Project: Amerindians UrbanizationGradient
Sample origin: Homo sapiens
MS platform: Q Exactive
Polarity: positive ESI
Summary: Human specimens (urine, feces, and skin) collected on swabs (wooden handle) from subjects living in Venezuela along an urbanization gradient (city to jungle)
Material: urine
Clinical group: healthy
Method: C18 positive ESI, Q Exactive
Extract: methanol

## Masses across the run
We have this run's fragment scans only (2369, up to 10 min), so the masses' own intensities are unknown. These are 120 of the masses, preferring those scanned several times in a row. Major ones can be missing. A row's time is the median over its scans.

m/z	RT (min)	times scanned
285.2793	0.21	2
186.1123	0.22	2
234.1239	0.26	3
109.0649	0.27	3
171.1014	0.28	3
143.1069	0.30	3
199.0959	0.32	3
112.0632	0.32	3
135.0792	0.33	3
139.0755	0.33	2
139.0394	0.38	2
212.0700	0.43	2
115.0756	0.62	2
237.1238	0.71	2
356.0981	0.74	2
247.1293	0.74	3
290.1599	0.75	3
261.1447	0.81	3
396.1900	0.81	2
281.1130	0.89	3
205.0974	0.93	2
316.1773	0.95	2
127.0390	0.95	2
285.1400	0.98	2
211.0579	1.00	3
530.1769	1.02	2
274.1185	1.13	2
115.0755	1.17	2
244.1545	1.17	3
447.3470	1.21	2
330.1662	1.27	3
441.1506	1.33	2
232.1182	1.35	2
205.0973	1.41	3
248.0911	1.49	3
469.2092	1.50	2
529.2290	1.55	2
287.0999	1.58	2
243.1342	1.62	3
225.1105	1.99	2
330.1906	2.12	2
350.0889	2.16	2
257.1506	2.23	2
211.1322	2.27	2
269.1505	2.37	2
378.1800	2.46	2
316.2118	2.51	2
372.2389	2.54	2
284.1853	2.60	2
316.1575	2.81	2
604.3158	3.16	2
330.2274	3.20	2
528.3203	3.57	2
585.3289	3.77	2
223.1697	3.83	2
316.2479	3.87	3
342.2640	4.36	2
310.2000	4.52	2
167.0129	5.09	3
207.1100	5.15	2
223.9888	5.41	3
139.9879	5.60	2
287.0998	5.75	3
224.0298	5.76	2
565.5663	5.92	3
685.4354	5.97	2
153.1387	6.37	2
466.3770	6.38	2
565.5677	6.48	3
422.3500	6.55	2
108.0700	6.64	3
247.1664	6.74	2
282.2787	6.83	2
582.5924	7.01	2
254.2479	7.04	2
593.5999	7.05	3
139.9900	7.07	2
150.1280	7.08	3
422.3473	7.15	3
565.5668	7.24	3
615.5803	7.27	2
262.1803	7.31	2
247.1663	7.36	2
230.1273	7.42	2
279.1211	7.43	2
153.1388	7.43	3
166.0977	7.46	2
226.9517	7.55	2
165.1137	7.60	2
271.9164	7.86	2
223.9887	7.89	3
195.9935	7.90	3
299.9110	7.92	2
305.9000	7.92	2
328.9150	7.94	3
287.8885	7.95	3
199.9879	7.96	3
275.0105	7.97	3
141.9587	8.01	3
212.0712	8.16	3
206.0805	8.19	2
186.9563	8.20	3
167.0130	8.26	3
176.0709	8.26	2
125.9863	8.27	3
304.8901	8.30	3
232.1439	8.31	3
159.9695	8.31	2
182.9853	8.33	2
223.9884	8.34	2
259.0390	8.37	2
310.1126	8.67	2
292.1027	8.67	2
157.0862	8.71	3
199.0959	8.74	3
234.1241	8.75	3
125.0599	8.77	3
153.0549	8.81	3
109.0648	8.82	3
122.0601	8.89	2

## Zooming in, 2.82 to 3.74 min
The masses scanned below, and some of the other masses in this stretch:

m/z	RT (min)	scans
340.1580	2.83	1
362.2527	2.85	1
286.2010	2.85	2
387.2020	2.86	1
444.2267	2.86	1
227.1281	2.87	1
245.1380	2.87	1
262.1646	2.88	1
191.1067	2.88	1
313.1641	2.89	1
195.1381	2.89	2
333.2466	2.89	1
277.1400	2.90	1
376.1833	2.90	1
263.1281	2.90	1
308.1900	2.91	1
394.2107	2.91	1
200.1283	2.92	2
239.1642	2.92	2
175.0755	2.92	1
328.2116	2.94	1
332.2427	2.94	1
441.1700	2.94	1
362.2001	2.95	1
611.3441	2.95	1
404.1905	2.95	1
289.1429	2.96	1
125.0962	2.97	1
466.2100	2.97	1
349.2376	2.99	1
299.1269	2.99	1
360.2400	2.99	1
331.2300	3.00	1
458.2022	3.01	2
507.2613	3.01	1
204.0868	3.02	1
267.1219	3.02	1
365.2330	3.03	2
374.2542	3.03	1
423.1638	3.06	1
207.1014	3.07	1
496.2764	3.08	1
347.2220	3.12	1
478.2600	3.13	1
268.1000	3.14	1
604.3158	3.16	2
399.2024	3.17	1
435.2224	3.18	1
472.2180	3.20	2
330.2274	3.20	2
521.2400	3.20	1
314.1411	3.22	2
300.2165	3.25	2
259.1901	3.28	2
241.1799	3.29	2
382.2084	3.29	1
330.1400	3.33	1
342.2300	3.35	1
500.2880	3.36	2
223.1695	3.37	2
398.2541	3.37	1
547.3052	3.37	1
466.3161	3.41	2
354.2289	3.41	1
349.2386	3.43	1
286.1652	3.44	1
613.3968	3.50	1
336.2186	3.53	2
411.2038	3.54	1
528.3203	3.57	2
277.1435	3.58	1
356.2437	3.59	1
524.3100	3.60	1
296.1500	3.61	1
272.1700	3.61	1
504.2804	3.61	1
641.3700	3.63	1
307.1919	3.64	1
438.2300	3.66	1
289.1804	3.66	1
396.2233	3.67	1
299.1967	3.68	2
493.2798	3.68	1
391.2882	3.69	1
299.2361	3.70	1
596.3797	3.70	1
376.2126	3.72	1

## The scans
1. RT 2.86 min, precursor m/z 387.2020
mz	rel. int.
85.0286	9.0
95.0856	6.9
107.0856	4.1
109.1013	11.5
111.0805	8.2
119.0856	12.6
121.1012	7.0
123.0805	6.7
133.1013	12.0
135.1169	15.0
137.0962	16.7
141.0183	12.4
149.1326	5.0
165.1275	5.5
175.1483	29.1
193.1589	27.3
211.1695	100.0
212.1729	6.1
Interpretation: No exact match. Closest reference: 2-Cyclohexen-1-one, 3-[3-(beta-D-glucopyranosyloxy)butyl]-2,4,4-trimethyl-, CC(CC=C1C(C)C(=O)CCC1(C)C)OC1OC(CO)C(O)C(O)C1O ([M+H]+ 373.2221), shifted by +13.9793 (+O -H2). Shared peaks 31, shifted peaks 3. Ion C19H31O8+, neutral C19H30O8. Suggests CH2 oxidized to a carbonyl. The link is tentative.
Peak formulas, by exact mass:
- 211.1695 C13H23O2+
- 193.1589 C13H21O+
- 175.1483 C13H19+
- 165.1275 C11H17O+
- 149.1326 C11H17+
- 141.0183 C6H5O4+
- 137.0962 C9H13O+
- 135.1169 C10H15+
- 133.1013 C10H13+
- 123.0805 C8H11O+
- 121.1012 C9H13+
- 119.0856 C9H11+
- 111.0805 C7H11O+
- 109.1013 C8H13+
- 107.0856 C8H11+
- 95.0856 C7H11+
- 85.0286 C4H5O2+

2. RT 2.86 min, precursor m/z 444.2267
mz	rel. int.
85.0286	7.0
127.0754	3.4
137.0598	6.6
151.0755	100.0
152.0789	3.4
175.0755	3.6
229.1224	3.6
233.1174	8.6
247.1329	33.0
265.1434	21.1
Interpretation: By mass alone: 85.0286 C4H5O2+. Ranked ion formulas (unconfirmed): C20H35N3O6P+, score 0.10.

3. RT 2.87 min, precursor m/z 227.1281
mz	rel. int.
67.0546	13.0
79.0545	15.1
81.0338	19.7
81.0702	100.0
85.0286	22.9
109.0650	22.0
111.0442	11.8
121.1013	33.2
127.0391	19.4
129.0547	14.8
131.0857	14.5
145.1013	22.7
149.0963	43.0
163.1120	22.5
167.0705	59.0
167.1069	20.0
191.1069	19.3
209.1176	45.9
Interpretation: The ion is C12H19O4+. May be an in-source fragment.
Peak formulas, by exact mass:
- 209.1176 C12H17O3+
- 191.1069 C12H15O2+
- 167.1069 C10H15O2+
- 167.0705 C9H11O3+
- 163.1120 C11H15O+
- 149.0963 C10H13O+
- 145.1013 C11H13+
- 131.0857 C10H11+
- 129.0547 C6H9O3+
- 127.0391 C6H7O3+
- 121.1013 C9H13+
- 111.0442 C6H7O2+
- 109.0650 C7H9O+
- 85.0286 C4H5O2+
- 81.0702 C6H9+
- 81.0338 C5H5O+
- 79.0545 C6H7+
- 67.0546 C5H7+

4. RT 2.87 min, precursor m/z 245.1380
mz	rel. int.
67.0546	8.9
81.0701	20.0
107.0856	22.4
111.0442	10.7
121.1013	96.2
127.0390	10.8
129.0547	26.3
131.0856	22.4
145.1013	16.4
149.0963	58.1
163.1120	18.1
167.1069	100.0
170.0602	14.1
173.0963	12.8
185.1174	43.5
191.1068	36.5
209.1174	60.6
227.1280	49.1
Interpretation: The ion is C12H21O5+.
Peak formulas, by exact mass:
- 227.1280 C12H19O4+
- 209.1174 C12H17O3+
- 191.1068 C12H15O2+
- 185.1174 C10H17O3+
- 173.0963 C12H13O+
- 167.1069 C10H15O2+
- 163.1120 C11H15O+
- 149.0963 C10H13O+
- 145.1013 C11H13+
- 131.0856 C10H11+
- 129.0547 C6H9O3+
- 127.0390 C6H7O3+
- 121.1013 C9H13+
- 111.0442 C6H7O2+
- 107.0856 C8H11+
- 81.0701 C6H9+
- 67.0546 C5H7+

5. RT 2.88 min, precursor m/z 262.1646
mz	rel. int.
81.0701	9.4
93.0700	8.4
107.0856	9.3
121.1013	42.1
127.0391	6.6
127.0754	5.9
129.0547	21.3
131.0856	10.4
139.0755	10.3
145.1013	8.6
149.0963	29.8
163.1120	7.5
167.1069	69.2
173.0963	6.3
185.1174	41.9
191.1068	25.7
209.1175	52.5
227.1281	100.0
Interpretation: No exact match. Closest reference: FA 13:1;O3 ([M+NH4]+ 278.1962), shifted by -16.0313 (-CH4). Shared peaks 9, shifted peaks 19. Formula C12H20O5, [M+NH4]+. Treat the relationship as a lead only.
Peak formulas, by exact mass:
- 227.1281 C12H19O4+
- 209.1175 C12H17O3+
- 191.1068 C12H15O2+
- 185.1174 C10H17O3+
- 173.0963 C12H13O+
- 167.1069 C10H15O2+
- 163.1120 C11H15O+
- 149.0963 C10H13O+
- 145.1013 C11H13+
- 139.0755 C8H11O2+
- 131.0856 C10H11+
- 121.1013 C9H13+
- 107.0856 C8H11+
- 93.0700 C7H9+
- 81.0701 C6H9+

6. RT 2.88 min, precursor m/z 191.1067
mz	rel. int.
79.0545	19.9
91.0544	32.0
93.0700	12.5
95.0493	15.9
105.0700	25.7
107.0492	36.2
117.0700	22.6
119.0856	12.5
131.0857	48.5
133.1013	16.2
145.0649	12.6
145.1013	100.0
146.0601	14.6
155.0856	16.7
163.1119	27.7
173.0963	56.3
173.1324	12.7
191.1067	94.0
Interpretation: The ion is C12H15O2+.
Peak formulas, by exact mass:
- 191.1067 precursor
- 173.0963 C12H13O+
- 163.1119 C11H15O+
- 155.0856 C12H11+
- 145.1013 C11H13+
- 145.0649 C10H9O+
- 133.1013 C10H13+
- 131.0857 C10H11+
- 119.0856 C9H11+
- 117.0700 C9H9+
- 107.0492 C7H7O+
- 105.0700 C8H9+
- 95.0493 C6H7O+
- 93.0700 C7H9+
- 91.0544 C7H7+
- 79.0545 C6H7+

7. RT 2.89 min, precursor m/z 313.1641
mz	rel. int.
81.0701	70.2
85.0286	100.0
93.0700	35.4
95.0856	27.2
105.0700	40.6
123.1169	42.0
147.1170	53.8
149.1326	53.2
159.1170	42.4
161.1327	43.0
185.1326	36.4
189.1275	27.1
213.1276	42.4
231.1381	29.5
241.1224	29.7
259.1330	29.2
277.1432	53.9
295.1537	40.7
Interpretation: Ion formula probably C16H25O6+.
Peak formulas, by exact mass:
- 295.1537 C16H23O5+
- 277.1432 C16H21O4+
- 259.1330 C16H19O3+
- 241.1224 C16H17O2+
- 231.1381 C15H19O2+
- 213.1276 C15H17O+
- 189.1275 C13H17O+
- 185.1326 C14H17+
- 161.1327 C12H17+
- 159.1170 C12H15+
- 149.1326 C11H17+
- 147.1170 C11H15+
- 123.1169 C9H15+
- 105.0700 C8H9+
- 95.0856 C7H11+
- 93.0700 C7H9+
- 85.0286 C4H5O2+
- 81.0701 C6H9+

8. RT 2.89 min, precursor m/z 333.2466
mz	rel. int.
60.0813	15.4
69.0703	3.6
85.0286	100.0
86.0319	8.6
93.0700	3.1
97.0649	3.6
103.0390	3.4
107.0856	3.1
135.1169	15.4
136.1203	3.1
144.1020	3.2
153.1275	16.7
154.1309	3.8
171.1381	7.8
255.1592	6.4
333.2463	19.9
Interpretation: Ion formula probably C17H34NO5+. What was isolated is the M+1 isotope of that ion.

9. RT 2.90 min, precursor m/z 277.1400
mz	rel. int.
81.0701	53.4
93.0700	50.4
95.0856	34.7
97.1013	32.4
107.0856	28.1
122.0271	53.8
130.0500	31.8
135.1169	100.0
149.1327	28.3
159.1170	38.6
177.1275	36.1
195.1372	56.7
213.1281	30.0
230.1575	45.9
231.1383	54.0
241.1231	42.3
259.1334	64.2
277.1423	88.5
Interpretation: By mass alone: 149.1327 C11H17+, 135.1169 C10H15+, 130.0500 C5H8NO3+, 107.0856 C8H11+, 97.1013 C7H13+, 95.0856 C7H11+, 93.0700 C7H9+, 81.0701 C6H9+.

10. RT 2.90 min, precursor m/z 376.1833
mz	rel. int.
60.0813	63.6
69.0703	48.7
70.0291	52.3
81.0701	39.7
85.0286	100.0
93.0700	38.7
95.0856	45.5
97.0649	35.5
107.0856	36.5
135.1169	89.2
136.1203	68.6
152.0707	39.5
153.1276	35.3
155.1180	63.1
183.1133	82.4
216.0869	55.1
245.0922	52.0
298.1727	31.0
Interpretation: By mass alone: 153.1276 C10H17O+, 135.1169 C10H15+, 107.0856 C8H11+, 95.0856 C7H11+, 93.0700 C7H9+, 85.0286 C4H5O2+, 81.0701 C6H9+, 70.0291 C3H4NO+, 69.0703 C5H9+, 60.0813 C3H10N+. Possible markers: 85.0286 (the acylcarnitine marker).

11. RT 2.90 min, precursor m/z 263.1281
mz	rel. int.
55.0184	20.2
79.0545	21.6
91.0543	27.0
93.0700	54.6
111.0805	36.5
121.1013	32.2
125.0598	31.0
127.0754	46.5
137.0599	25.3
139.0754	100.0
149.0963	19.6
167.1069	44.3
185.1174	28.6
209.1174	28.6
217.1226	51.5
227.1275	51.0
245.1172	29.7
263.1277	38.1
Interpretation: The ion is C15H19O4+.
Peak formulas, by exact mass:
- 263.1277 precursor
- 245.1172 C15H17O3+
- 217.1226 C14H17O2+
- 209.1174 C12H17O3+
- 167.1069 C10H15O2+
- 149.0963 C10H13O+
- 139.0754 C8H11O2+
- 137.0599 C8H9O2+
- 127.0754 C7H11O2+
- 125.0598 C7H9O2+
- 121.1013 C9H13+
- 111.0805 C7H11O+
- 93.0700 C7H9+
- 91.0543 C7H7+
- 79.0545 C6H7+
- 55.0184 C3H3O+

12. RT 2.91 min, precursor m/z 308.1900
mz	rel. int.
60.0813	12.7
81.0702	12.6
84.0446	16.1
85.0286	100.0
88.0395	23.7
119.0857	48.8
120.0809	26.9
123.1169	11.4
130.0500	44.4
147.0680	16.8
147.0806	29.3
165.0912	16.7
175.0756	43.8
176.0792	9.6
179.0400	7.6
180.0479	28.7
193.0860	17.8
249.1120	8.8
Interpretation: By mass alone: 123.1169 C9H15+, 120.0809 C8H10N+, 119.0857 C9H11+, 88.0395 C3H6NO2+, 85.0286 C4H5O2+, 84.0446 C4H6NO+, 81.0702 C6H9+, 60.0813 C3H10N+. Possible markers: 120.0809 (phenylalanine immonium), 85.0286 (the acylcarnitine marker), 84.0446 (glutamate or glutamine fragment). Ranked ion formulas (unconfirmed): C14H30NO4S+, score 0.11.

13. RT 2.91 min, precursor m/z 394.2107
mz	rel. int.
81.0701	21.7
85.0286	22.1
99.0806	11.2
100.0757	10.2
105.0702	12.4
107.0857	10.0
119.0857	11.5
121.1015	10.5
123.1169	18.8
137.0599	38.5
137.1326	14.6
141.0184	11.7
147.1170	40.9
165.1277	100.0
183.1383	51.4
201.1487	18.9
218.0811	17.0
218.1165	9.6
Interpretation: By mass alone: 165.1277 C11H17O+, 147.1170 C11H15+, 137.1326 C10H17+, 123.1169 C9H15+, 121.1015 C9H13+, 119.0857 C9H11+, 107.0857 C8H11+, 105.0702 C8H9+, 99.0806 C6H11O+, 85.0286 C4H5O2+, 81.0701 C6H9+.

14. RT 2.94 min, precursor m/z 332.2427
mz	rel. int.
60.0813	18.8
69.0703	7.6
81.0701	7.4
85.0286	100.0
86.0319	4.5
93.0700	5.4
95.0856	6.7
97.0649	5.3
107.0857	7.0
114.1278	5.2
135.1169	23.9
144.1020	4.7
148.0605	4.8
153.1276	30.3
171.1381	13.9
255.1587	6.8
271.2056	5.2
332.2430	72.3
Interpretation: CAR 10:0;O, C17H33NO5, [M+H]+; acylcarnitine by its class-specific fragments. Only the carbons, unsaturation and extra oxygens of the chain are known.
Peak formulas, by exact mass:
- 332.2430 precursor
- 255.1587 C14H23O4+
- 171.1381 C10H19O2+
- 153.1276 C10H17O+
- 148.0605 C5H10NO4+
- 144.1020 C7H14NO2+
- 135.1169 C10H15+
- 114.1278 C7H16N+
- 107.0857 C8H11+
- 97.0649 C6H9O+
- 95.0856 C7H11+
- 93.0700 C7H9+
- 85.0286 C4H5O2+
- 81.0701 C6H9+
- 69.0703 C5H9+
- 60.0813 C3H10N+

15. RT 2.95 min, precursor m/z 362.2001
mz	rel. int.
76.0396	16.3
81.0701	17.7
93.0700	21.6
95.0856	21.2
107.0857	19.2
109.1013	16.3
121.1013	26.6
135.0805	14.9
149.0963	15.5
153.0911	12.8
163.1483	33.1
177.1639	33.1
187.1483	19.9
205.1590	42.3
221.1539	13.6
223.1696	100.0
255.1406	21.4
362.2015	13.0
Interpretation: Ion C17H32NO5S+, likely [M+H]+ of C17H31NO5S; structure open.
Peak formulas, by exact mass:
- 362.2015 precursor
- 255.1406 C14H23O2S+
- 223.1696 C14H23O2+
- 221.1539 C14H21O2+
- 205.1590 C14H21O+
- 187.1483 C14H19+
- 177.1639 C13H21+
- 163.1483 C12H19+
- 153.0911 C9H13O2+
- 149.0963 C10H13O+
- 135.0805 C9H11O+
- 121.1013 C9H13+
- 109.1013 C8H13+
- 107.0857 C8H11+
- 95.0856 C7H11+
- 93.0700 C7H9+
- 81.0701 C6H9+
- 76.0396 C2H6NO2+

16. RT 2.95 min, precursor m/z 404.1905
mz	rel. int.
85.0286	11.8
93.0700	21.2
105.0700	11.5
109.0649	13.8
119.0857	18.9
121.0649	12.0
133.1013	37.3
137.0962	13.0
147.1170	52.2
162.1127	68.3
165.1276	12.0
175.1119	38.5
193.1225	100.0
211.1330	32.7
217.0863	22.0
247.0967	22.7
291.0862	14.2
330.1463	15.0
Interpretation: The ion is C18H30NO9+.
Peak formulas, by exact mass:
- 291.0862 C15H15O6+
- 217.0863 C13H13O3+
- 211.1330 C12H19O3+
- 193.1225 C12H17O2+
- 175.1119 C12H15O+
- 165.1276 C11H17O+
- 162.1127 C7H16NO3+
- 147.1170 C11H15+
- 137.0962 C9H13O+
- 133.1013 C10H13+
- 121.0649 C8H9O+
- 119.0857 C9H11+
- 109.0649 C7H9O+
- 105.0700 C8H9+
- 93.0700 C7H9+
- 85.0286 C4H5O2+

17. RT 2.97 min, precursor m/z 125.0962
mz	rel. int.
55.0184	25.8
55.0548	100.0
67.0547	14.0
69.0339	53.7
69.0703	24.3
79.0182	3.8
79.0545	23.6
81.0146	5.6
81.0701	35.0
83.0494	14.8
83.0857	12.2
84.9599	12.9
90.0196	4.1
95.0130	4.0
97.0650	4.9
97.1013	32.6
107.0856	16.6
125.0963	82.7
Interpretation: The ion is C8H13O+.
Peak formulas, by exact mass:
- 125.0963 precursor
- 107.0856 C8H11+
- 97.1013 C7H13+
- 97.0650 C6H9O+
- 83.0857 C6H11+
- 83.0494 C5H7O+
- 81.0701 C6H9+
- 79.0545 C6H7+
- 69.0703 C5H9+
- 69.0339 C4H5O+
- 67.0547 C5H7+
- 55.0548 C4H7+
- 55.0184 C3H3O+

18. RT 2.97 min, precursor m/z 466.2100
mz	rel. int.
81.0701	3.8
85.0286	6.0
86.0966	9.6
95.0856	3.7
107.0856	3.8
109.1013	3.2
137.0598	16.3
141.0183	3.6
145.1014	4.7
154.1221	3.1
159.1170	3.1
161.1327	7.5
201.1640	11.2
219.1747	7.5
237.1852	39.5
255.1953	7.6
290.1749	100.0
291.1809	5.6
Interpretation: Ion C23H32NO9+, likely [M+H]+ of C23H31NO9; structure open.
Peak formulas, by exact mass:
- 290.1749 C17H24NO3+
- 255.1953 C15H27O3+
- 237.1852 C15H25O2+
- 219.1747 C15H23O+
- 201.1640 C15H21+
- 161.1327 C12H17+
- 145.1014 C11H13+
- 137.0598 C8H9O2+
- 86.0966 C5H12N+
- 85.0286 C4H5O2+

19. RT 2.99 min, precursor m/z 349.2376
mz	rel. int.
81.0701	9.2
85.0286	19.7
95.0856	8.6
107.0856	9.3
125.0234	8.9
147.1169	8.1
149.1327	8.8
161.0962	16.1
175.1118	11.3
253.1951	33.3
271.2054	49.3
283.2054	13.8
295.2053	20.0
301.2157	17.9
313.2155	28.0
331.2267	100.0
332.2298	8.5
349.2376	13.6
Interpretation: The ion is C21H33O4+. Likely class: Steroids and steroid derivatives.
Peak formulas, by exact mass:
- 349.2376 precursor
- 331.2267 C21H31O3+
- 313.2155 C21H29O2+
- 301.2157 C20H29O2+
- 295.2053 C21H27O+
- 283.2054 C20H27O+
- 271.2054 C19H27O+
- 253.1951 C19H25+
- 175.1118 C12H15O+
- 161.0962 C11H13O+
- 149.1327 C11H17+
- 147.1169 C11H15+
- 125.0234 C6H5O3+
- 107.0856 C8H11+
- 95.0856 C7H11+
- 85.0286 C4H5O2+
- 81.0701 C6H9+

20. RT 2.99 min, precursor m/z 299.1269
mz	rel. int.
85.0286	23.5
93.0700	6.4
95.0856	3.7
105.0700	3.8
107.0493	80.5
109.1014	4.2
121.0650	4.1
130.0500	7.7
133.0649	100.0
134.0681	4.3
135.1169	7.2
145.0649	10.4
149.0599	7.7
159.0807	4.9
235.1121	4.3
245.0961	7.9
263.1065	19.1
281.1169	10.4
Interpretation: Formula C18H18O4, ion [M+H]+. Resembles Enterolactone (O=C1OCC(Cc2cccc(O)c2)C1Cc1cccc(O)c1) but not peak for peak; possibly an isomer. Class: Lignans, neolignans and related compounds / Furanoid lignans.
Peak formulas, by exact mass:
- 281.1169 C18H17O3+
- 263.1065 C18H15O2+
- 245.0961 C18H13O+
- 235.1121 C17H15O+
- 159.0807 C11H11O+
- 149.0599 C9H9O2+
- 145.0649 C10H9O+
- 133.0649 C9H9O+
- 121.0650 C8H9O+
- 107.0493 C7H7O+
- 105.0700 C8H9+

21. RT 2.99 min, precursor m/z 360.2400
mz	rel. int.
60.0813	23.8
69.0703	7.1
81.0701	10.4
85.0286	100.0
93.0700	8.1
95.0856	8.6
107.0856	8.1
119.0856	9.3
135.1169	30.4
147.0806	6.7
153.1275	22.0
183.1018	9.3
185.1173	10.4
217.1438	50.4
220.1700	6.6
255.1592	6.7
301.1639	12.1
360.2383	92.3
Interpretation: Lipid: CAR 11:1;O2 (C18H33NO6, [M+H]+). The places of the oxygens and of any double bond are not determined.
Peak formulas, by exact mass:
- 360.2383 precursor
- 301.1639 C15H25O6+
- 255.1592 C14H23O4+
- 217.1438 C11H21O4+
- 185.1173 C10H17O3+
- 183.1018 C10H15O3+
- 153.1275 C10H17O+
- 147.0806 C10H11O+
- 135.1169 C10H15+
- 119.0856 C9H11+
- 107.0856 C8H11+
- 95.0856 C7H11+
- 93.0700 C7H9+
- 85.0286 C4H5O2+
- 81.0701 C6H9+
- 69.0703 C5H9+
- 60.0813 C3H10N+

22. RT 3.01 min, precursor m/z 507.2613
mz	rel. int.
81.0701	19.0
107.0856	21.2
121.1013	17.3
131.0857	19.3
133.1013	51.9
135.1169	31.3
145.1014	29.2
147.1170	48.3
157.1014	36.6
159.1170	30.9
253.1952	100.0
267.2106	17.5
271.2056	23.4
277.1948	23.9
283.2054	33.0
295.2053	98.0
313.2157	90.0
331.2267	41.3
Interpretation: The ion is C27H39O9+. Likely class: Steroids and steroid derivatives.
Candidates, with the chance of each:
- 18% Cortolone-3-glucuronide, CC12CC(OC3OC(C(=O)O)C(O)C(O)C3O)CCC1CCC1C2C(=O)CC2(C)C1CCC2(O)C(O)CO as [M+H-2H2O]+
- 11% CC12CCC(OC3OC(C(=O)O)C(O)C(O)C3O)CC1CCC1C2C(O)CC2(C)C1CCC2(O)C(=O)CO as [M+H-2H2O]+
- 6% CC12CC(=O)C3C(CCC4CC(OC5OC(C(=O)O)C(O)C(O)C5O)CCC43C)C1CCC2C(=O)CO as [M+H-H2O]+
- 4% CC12CC(=O)C3C(CCC4CC(O)CCC43C)C1CCC2C(=O)COC1OC(C(=O)O)C(O)C(O)C1O as [M+H-H2O]+
- 61% other
Peak formulas, by exact mass:
- 331.2267 C21H31O3+
- 313.2157 C21H29O2+
- 295.2053 C21H27O+
- 283.2054 C20H27O+
- 277.1948 C21H25+
- 271.2056 C19H27O+
- 267.2106 C20H27+
- 253.1952 C19H25+
- 159.1170 C12H15+
- 157.1014 C12H13+
- 147.1170 C11H15+
- 145.1014 C11H13+
- 135.1169 C10H15+
- 133.1013 C10H13+
- 131.0857 C10H11+
- 121.1013 C9H13+
- 107.0856 C8H11+
- 81.0701 C6H9+

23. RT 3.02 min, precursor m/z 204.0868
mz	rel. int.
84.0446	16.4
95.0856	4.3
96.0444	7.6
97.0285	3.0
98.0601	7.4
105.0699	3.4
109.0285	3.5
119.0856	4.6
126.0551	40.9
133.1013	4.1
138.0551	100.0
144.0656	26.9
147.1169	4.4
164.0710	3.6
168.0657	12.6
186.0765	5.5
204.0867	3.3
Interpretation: The ion is C8H14NO5+. Likely class: Organooxygen compounds.
Peak formulas, by exact mass:
- 204.0867 precursor
- 186.0765 C8H12NO4+
- 168.0657 C8H10NO3+
- 144.0656 C6H10NO3+
- 138.0551 C7H8NO2+
- 126.0551 C6H8NO2+
- 98.0601 C5H8NO+
- 96.0444 C5H6NO+
- 95.0856 C7H11+
- 84.0446 C4H6NO+

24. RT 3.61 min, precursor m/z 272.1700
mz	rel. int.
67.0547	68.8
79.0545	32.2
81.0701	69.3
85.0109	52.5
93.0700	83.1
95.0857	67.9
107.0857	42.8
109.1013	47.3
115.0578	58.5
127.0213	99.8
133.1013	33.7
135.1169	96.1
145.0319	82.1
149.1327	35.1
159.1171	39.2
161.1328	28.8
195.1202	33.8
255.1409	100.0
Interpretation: By mass alone: 149.1327 C11H17+, 109.1013 C8H13+, 93.0700 C7H9+, 81.0701 C6H9+, 79.0545 C6H7+, 67.0547 C5H7+.

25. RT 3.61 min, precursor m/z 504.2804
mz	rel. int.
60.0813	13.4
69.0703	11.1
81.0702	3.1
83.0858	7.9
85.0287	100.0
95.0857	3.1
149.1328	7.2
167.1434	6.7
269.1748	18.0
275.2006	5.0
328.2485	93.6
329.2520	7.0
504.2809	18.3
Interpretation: Ion formula probably C24H42NO10+. A better scan would help confirm this.
Peak formulas, by exact mass:
- 504.2809 precursor
- 328.2485 C18H34NO4+
- 275.2006 C18H27O2+
- 269.1748 C15H25O4+
- 167.1434 C11H19O+
- 149.1328 C11H17+
- 85.0287 C4H5O2+
- 83.0858 C6H11+
- 69.0703 C5H9+
- 60.0813 C3H10N+

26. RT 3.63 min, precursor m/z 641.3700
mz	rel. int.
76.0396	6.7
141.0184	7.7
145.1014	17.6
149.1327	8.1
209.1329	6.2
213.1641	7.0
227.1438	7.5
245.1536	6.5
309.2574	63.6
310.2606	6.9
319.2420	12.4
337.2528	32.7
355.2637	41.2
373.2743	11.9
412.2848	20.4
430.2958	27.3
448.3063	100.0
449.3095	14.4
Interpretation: By mass alone: 149.1327 C11H17+, 145.1014 C11H13+, 76.0396 C2H6NO2+.

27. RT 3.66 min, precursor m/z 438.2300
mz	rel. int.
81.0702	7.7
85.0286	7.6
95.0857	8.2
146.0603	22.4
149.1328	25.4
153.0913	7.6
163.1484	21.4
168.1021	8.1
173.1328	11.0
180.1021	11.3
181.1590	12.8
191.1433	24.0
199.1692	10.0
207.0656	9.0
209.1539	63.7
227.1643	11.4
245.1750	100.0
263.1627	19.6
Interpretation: Ion formula probably C21H37NNaO5S+. This ion alone may not settle the call.
Peak formulas, by exact mass:
- 263.1627 C14H24NaO3+
- 245.1750 C13H25O4+
- 227.1643 C13H23O3+
- 209.1539 C13H21O2+
- 207.0656 C11H11O4+
- 199.1692 C12H23O2+
- 191.1433 C13H19O+
- 181.1590 C12H21O+
- 180.1021 C10H14NO2+
- 173.1328 C13H17+
- 168.1021 C9H14NO2+
- 163.1484 C12H19+
- 153.0913 C9H13O2+
- 149.1328 C11H17+
- 146.0603 C9H8NO+
- 95.0857 C7H11+
- 85.0286 C4H5O2+
- 81.0702 C6H9+

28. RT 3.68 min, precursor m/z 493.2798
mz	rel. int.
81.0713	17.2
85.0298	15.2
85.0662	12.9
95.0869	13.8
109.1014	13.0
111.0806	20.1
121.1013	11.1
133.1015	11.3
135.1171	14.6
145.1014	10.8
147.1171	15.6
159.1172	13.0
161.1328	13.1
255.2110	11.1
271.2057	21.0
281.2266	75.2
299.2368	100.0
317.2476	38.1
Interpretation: Ion formula probably C27H41O8+. Likely class: Steroids and steroid derivatives.
Candidates, with the chance of each:
- 9% CC(=O)C1CCC2C3CC=C4CC(OC5OC(C(=O)O)C(O)C(O)C5O)CCC4(C)C3CCC12C as [M+H]+ (in silico)
- 3% 17alpha-hydroxypregnanolone glucuronide, CC(=O)C1(O)CCC2C3CCC4CC(OC5OC(C(=O)O)C(O)C(O)C5O)CCC4(C)C3CCC21C as [M+H-H2O]+
- 88% other
Peak formulas, by exact mass:
- 317.2476 C21H33O2+
- 299.2368 C21H31O+
- 281.2266 C21H29+
- 271.2057 C19H27O+
- 255.2110 C19H27+
- 161.1328 C12H17+
- 159.1172 C12H15+
- 147.1171 C11H15+
- 145.1014 C11H13+
- 135.1171 C10H15+
- 133.1015 C10H13+
- 121.1013 C9H13+
- 111.0806 C7H11O+
- 109.1014 C8H13+

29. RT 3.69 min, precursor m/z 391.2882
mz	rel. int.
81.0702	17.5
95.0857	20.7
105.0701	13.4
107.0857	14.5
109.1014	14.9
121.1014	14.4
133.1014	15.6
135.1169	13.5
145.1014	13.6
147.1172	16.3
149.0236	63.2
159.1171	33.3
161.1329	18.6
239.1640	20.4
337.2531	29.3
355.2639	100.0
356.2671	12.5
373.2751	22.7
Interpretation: By mass alone: 161.1329 C12H17+, 159.1171 C12H15+, 147.1172 C11H15+, 145.1014 C11H13+, 135.1169 C10H15+, 133.1014 C10H13+, 121.1014 C9H13+, 109.1014 C8H13+, 107.0857 C8H11+, 105.0701 C8H9+, 95.0857 C7H11+, 81.0702 C6H9+.

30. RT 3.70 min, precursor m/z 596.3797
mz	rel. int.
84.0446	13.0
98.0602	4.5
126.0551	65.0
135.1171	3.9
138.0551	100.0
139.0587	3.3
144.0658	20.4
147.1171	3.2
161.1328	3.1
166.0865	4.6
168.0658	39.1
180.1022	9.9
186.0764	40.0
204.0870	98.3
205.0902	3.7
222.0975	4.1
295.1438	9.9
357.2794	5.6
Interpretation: [M+H]+ of C32H53NO9; a weak lead is CC(=O)NC1C(OC2CC3C4CCC(C(C)CCC(=O)O)C4(C)CCC3C3(C)CCC(O)CC23)OC(CO)C(O)C1O or something close to it. Likely class: Steroids and steroid derivatives.
Candidates for C32H53NO9 [M+H]+, with the chance of each:
- 11% CC(=O)NC1C(OC2CC3C4CCC(C(C)CCC(=O)O)C4(C)CCC3C3(C)CCC(O)CC23)OC(CO)C(O)C1O
- 8% CC(=O)NC1C(OC2CCC3(C)C(C2)CC(O)C2C3CCC3(C)C(C(C)CCC(=O)O)CCC23)OC(CO)C(O)C1O
- 5% CC(=O)NC1C(OC2CC3CC(O)CCC3(C)C3CCC4(C)C(C(C)CCC(=O)O)CCC4C23)OC(CO)C(O)C1O
- 5% CC(=O)NC1C(OC2CCC3(C)C(CCC4C3CC(O)C3(C)C(C(C)CCC(=O)O)CCC43)C2)OC(CO)C(O)C1O
- 4% CC(=O)NC1C(OC2CCC3(C)C(C2)C(O)CC2C4CCC(C(C)CCC(=O)O)C4(C)CCC23)OC(CO)C(O)C1O
- 67% other
Peak formulas, by exact mass:
- 357.2794 C24H37O2+
- 222.0975 C8H16NO6+
- 204.0870 C8H14NO5+
- 186.0764 C8H12NO4+
- 180.1022 C10H14NO2+
- 168.0658 C8H10NO3+
- 166.0865 C9H12NO2+
- 144.0658 C6H10NO3+
- 138.0551 C7H8NO2+
- 126.0551 C6H8NO2+
- 98.0602 C5H8NO+
- 84.0446 C4H6NO+

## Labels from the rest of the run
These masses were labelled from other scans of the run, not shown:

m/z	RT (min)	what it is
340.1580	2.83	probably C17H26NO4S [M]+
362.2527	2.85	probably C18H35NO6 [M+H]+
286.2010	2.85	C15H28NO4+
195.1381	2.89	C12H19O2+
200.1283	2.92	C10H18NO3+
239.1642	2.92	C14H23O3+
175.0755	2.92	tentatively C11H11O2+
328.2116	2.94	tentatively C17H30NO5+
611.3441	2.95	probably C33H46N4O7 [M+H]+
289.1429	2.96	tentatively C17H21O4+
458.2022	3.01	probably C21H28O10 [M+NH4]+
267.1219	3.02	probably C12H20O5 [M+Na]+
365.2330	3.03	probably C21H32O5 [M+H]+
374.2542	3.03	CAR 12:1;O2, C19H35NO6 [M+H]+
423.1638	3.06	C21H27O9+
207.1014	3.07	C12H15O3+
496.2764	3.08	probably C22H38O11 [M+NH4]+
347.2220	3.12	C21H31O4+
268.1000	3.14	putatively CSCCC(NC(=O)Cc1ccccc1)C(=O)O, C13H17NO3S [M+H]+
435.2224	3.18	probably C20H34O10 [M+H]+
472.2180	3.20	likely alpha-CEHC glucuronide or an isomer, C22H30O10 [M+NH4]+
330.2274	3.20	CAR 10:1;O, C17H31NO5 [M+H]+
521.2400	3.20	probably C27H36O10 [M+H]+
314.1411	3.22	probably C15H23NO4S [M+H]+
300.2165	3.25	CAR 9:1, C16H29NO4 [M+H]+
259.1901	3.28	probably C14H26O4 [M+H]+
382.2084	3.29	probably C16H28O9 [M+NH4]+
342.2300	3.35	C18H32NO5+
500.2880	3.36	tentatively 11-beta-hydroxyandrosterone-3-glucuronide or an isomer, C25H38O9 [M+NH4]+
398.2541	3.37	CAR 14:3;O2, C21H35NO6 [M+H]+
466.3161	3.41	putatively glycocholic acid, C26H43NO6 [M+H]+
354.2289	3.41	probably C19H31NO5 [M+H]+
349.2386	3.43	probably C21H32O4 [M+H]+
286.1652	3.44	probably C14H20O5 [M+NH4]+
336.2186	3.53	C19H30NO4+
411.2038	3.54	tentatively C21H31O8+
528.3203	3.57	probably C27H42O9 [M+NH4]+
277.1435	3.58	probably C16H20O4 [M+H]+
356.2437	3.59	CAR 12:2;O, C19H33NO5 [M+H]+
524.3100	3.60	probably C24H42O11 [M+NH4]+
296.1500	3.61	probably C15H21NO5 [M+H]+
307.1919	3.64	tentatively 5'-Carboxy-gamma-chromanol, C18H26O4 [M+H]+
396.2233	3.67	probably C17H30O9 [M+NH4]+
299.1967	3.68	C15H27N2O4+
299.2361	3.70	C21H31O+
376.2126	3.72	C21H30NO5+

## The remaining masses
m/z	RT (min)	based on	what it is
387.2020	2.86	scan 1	probably C19H30O8 [M+H]+
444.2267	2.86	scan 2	no label
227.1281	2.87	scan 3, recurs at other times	C12H19O4+ (perhaps background, or a peak's tail)
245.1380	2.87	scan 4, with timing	probably [M+H]+ of the molecule that gives 262.1646 (C12H20O5)
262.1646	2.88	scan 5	probably C12H20O5 [M+NH4]+
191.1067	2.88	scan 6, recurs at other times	C12H15O2+ (perhaps background, or a peak's tail)
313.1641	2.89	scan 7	tentatively C16H25O6+
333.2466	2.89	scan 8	perhaps an isotope peak of C17H34NO5+
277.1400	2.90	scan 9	no label
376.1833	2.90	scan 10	no label
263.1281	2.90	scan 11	C15H19O4+
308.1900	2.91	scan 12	no label
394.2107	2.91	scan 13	no label
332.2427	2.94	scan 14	CAR 10:0;O, C17H33NO5 [M+H]+
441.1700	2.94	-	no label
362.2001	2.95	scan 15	probably C17H31NO5S [M+H]+
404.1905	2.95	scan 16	C18H30NO9+
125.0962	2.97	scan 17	C8H13O+
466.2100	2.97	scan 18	probably C23H31NO9 [M+H]+
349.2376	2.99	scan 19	C21H33O4+
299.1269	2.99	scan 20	tentatively Enterolactone or an isomer, C18H18O4 [M+H]+
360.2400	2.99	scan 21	CAR 11:1;O2, C18H33NO6 [M+H]+
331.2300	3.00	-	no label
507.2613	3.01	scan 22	C27H39O9+
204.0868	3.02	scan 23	C8H14NO5+
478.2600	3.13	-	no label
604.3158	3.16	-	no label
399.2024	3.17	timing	probably [M+H-2H2O]+ of the molecule that gives 435.2224 (C20H34O10)
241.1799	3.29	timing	probably [M+H-H2O]+ of the molecule that gives 259.1901 (C14H26O4)
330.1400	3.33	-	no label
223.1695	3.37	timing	probably [M+H-2H2O]+ of the molecule that gives 259.1901 (C14H26O4)
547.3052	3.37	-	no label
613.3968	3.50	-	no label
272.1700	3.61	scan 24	no label
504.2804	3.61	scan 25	tentatively C24H42NO10+
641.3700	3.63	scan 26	no label
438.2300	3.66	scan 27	tentatively C21H37NNaO5S+
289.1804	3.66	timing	probably [M+H-H2O]+ of the molecule that gives 307.1919 (tentatively 5'-Carboxy-gamma-chromanol)
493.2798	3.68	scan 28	tentatively C27H41O8+
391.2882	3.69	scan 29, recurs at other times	no label (perhaps background, or a peak's tail)
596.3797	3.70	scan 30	tentatively CC(=O)NC1C(OC2CC3C4CCC(C(C)CCC(=O)O)C4(C)CCC3C3(C)CCC(O)CC23)OC(CO)C(O)C1O or an isomer, C32H53NO9 [M+H]+

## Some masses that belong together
- At 2.88 min, 2 masses probably come from one molecule, C12H20O5: 262.1646 [M+NH4]+ and 245.1380 [M+H]+.
- At 3.18 min, 2 masses probably come from one molecule, C20H34O10: 435.2224 [M+H]+ and 399.2024 [M+H-2H2O]+.
- At 3.28 min, 3 masses probably come from one molecule, C14H26O4: 259.1901 [M+H]+, 241.1799 [M+H-H2O]+ and 223.1695 [M+H-2H2O]+.
- At 3.64 min, 2 masses probably come from one molecule, tentatively 5'-Carboxy-gamma-chromanol (C18H26O4): 307.1919 [M+H]+ and 289.1804 [M+H-H2O]+.